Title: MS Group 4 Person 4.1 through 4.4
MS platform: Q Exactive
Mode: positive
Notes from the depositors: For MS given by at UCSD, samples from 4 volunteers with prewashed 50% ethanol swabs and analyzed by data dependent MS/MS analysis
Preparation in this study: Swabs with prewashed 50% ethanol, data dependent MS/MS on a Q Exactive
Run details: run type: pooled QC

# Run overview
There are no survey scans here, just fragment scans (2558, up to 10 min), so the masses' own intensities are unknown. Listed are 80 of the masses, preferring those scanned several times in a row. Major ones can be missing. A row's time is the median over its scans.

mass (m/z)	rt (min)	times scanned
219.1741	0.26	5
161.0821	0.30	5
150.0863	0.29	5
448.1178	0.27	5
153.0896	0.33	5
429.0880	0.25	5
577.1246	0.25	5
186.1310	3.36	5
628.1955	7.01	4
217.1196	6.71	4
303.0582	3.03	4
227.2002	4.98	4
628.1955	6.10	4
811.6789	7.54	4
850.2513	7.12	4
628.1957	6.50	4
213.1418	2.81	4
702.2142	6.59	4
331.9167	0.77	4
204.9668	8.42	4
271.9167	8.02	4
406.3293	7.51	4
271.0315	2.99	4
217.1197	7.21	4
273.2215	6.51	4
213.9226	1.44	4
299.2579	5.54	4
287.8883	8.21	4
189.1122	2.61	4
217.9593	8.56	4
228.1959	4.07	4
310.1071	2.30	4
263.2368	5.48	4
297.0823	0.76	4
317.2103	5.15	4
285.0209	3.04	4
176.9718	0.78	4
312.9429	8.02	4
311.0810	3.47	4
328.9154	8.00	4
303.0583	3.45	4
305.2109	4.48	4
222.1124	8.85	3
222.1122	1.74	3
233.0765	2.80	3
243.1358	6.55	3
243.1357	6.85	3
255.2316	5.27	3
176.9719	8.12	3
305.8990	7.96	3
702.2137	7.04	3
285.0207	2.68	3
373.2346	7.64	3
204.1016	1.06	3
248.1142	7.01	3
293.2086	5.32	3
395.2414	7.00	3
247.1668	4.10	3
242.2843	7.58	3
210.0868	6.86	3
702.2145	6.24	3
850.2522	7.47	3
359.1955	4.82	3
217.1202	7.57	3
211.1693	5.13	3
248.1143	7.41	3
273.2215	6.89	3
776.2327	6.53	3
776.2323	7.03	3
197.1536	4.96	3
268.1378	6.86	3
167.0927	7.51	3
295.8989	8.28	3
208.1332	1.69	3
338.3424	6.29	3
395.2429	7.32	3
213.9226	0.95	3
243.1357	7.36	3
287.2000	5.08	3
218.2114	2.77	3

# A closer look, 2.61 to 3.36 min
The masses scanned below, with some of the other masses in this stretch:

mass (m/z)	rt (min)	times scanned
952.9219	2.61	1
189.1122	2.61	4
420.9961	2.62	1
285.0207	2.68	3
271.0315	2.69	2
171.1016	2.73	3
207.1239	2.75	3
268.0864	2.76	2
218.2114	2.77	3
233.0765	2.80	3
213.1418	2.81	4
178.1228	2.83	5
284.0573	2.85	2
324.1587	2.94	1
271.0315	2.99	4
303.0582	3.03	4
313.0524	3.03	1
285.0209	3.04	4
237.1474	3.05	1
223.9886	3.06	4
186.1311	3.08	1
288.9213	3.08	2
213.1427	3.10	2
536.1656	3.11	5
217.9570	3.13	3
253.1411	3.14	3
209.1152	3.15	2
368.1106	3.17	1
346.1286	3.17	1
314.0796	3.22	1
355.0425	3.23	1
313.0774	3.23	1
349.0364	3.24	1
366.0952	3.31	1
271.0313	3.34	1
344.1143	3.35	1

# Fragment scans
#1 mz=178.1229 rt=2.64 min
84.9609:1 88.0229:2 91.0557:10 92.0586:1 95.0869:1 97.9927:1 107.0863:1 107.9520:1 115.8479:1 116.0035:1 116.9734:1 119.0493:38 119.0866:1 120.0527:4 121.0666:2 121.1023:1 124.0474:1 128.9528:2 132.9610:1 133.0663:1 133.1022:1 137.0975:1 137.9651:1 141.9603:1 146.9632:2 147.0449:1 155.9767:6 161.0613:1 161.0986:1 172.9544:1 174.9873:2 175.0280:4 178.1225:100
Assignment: Ion formula C11H16NO+; adduct and structure open. Confidence 1.00.

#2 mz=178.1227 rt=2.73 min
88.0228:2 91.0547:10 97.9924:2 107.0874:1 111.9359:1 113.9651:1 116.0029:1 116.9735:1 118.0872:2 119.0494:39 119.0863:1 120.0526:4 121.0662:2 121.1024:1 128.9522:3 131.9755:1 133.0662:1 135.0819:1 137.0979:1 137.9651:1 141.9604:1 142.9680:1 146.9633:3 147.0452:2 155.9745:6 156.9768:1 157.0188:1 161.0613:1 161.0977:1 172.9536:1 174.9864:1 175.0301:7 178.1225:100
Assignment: Ion formula C11H16NO+; adduct and structure open. Confidence 1.00.

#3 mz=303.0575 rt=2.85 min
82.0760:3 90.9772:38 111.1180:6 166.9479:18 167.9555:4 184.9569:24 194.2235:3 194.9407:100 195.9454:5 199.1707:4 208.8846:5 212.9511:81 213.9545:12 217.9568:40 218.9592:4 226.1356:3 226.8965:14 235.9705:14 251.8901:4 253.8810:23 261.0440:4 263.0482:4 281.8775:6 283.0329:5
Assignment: Reads as inorganic or metal-containing ion. Confidence 0.80.

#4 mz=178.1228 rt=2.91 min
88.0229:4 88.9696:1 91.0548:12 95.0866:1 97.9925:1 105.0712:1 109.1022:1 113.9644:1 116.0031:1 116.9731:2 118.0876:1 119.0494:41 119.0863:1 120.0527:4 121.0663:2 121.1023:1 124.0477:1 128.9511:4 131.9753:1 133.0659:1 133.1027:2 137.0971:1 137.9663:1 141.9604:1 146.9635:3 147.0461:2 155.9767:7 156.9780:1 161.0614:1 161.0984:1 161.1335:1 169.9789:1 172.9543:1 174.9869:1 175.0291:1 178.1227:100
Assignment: Ion formula C11H16NO+; adduct and structure open. Confidence 0.99.

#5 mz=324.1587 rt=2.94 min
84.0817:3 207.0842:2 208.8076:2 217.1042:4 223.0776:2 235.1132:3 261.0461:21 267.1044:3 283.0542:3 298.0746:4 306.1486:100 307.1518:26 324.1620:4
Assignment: Losses from the precursor: H2O to 306.1486. Ranked ion formulas (unconfirmed): C20H22NO3+, score 0.94. Top candidate: [M+H]+ of C20H21NO3. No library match.

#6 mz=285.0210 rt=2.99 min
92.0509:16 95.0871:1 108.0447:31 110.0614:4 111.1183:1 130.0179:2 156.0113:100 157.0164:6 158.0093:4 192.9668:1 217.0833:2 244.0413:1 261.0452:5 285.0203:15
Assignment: Peaks explained: 156.0113 C6H6NO2S+, 108.0447 C6H6NO+. [M+H]+ of Sulfachloropyridazine (C10H9ClN4O2S); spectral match. Nc1ccc(S(=O)(=O)Nc2ccc(Cl)nn2)cc1 Alternative with the same formula: Sulfaclozine (Nc1ccc(S(=O)(=O)Nc2cncc(Cl)n2)cc1).

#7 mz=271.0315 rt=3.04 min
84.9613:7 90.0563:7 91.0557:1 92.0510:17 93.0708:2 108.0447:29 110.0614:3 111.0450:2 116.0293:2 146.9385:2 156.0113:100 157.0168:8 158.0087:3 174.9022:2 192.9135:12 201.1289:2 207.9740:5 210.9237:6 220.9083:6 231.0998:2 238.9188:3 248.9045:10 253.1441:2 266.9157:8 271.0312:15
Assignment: Ion formula probably C9H11N4O2S2+. The call may need more than this one scan. Confidence 0.52.
Ranked candidates for C9H10N4O2S2 [M+H]+:
- sulfamethizole, Cc1nnc(NS(=O)(=O)c2ccc(N)cc2)s1: 32%
- not listed: 68%

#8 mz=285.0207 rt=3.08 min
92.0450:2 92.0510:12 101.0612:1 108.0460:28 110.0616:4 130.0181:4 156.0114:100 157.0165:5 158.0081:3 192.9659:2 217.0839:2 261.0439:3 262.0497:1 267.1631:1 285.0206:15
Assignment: Level 2: Sulfachloropyridazine | C10H9ClN4O2S | [M+H]+ | Nc1ccc(S(=O)(=O)Nc2ccc(Cl)nn2)cc1 Alternative with the same formula: Sulfaclozine (Nc1ccc(S(=O)(=O)Nc2cncc(Cl)n2)cc1).

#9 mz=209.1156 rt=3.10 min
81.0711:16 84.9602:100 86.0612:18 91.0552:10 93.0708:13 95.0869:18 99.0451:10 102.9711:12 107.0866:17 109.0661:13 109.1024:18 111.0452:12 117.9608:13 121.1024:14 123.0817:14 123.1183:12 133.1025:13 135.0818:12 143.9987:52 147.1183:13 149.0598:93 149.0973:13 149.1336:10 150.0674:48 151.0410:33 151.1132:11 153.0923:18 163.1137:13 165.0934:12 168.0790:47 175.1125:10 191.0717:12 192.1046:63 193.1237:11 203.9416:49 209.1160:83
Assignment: Ion formula probably C10H18NaO3+. The call may need more than this one scan. Some main peaks are unassigned, so the spectrum may be mixed.

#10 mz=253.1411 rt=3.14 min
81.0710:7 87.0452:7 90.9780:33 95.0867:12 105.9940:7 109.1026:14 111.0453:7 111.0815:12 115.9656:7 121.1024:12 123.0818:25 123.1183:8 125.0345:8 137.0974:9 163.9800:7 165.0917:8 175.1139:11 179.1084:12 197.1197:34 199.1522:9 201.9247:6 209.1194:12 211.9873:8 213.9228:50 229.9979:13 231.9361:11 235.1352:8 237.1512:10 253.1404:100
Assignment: Ion formula probably C12H22NaO4+. The call may need more than this one scan.

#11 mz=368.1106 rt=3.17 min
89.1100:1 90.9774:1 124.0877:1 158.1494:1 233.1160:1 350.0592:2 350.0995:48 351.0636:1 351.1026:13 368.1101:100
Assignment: Likely formula C18H19NO6 ([M+Na]+, ion C18H19NNaO6+). Another ion of the same compound would help confirm this. Confidence 0.89.

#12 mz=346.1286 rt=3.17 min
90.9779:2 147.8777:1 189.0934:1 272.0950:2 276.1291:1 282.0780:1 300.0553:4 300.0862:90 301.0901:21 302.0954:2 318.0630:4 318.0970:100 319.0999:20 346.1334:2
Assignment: Elutes with scan 11, and together they fit one molecule, C18H19NO6, as [M+Na]+ there and [M+H]+ here. So this ion is probably C18H20NO6+.

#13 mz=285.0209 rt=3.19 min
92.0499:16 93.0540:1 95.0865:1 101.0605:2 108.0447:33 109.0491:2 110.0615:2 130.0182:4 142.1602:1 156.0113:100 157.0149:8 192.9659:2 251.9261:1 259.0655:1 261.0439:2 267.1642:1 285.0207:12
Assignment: Sulfachloropyridazine, C10H9ClN4O2S, [M+H]+, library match (level 2). SMILES Nc1ccc(S(=O)(=O)Nc2ccc(Cl)nn2)cc1 The spectrum does not separate it from Sulfaclozine (Nc1ccc(S(=O)(=O)Nc2cncc(Cl)n2)cc1). Class: Benzenoids > Benzene and substituted derivatives.

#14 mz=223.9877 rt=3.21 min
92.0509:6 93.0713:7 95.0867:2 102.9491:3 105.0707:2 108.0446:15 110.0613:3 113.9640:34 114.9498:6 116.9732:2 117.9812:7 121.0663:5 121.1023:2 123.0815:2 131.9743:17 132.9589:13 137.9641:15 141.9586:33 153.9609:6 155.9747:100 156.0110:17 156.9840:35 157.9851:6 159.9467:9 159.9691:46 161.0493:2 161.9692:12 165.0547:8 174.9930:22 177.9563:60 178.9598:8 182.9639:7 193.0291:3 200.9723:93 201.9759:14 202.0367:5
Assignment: Reads as inorganic or metal-containing ion. Confidence 0.80.

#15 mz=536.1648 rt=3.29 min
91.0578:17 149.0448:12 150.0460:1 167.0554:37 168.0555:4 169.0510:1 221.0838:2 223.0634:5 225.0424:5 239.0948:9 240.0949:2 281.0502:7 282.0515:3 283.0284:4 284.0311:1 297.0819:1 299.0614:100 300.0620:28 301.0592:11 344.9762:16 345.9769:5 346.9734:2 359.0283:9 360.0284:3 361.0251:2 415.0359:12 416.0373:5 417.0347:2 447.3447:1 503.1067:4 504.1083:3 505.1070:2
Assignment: Reads as siloxane background ion. Confidence 0.95.

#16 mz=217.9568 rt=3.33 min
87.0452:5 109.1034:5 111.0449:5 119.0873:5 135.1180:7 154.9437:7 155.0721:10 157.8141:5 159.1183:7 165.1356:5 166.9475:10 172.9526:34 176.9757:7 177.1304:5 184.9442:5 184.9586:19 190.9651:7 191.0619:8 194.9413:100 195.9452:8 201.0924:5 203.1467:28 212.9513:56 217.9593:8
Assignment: Reads as inorganic or metal-containing ion. Confidence 0.80.

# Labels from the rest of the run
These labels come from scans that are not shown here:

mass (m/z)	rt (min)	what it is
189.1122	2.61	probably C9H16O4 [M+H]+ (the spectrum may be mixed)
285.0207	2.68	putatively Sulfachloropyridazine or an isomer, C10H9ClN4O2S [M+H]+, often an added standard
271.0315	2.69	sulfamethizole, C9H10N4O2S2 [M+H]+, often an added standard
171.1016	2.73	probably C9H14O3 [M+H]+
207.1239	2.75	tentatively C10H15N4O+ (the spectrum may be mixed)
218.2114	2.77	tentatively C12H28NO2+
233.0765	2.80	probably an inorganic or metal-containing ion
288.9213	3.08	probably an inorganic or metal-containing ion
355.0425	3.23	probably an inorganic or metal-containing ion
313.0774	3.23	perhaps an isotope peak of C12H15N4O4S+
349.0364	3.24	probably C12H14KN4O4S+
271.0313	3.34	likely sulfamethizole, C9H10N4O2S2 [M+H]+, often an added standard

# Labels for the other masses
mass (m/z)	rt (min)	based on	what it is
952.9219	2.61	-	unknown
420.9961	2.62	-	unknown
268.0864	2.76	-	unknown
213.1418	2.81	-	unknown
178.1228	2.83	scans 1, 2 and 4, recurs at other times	C11H16NO+ (perhaps background, or a peak's tail)
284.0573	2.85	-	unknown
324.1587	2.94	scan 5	unknown
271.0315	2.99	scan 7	tentatively C9H11N4O2S2+
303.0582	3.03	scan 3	probably an inorganic or metal-containing ion
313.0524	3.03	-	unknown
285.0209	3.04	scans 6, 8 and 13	putatively Sulfachloropyridazine or an isomer, C10H9ClN4O2S [M+H]+, often an added standard
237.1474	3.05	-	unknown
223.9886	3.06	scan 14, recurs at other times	probably an inorganic or metal-containing ion (perhaps background, or a peak's tail)
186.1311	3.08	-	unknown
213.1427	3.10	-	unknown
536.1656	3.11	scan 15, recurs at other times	probably a siloxane background ion (perhaps background, or a peak's tail)
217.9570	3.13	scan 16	probably an inorganic or metal-containing ion
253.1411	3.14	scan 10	tentatively C12H22NaO4+
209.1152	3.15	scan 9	tentatively C10H18NaO3+ (the spectrum may be mixed)
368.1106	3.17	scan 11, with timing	probably [M+Na]+ of the molecule that gives 346.1286 (C18H19NO6)
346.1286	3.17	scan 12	probably C18H19NO6 [M+H]+
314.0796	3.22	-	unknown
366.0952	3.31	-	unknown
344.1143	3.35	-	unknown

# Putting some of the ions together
- At 3.17 min, 2 masses probably come from one molecule, C18H19NO6: 346.1286 [M+H]+ and 368.1106 [M+Na]+.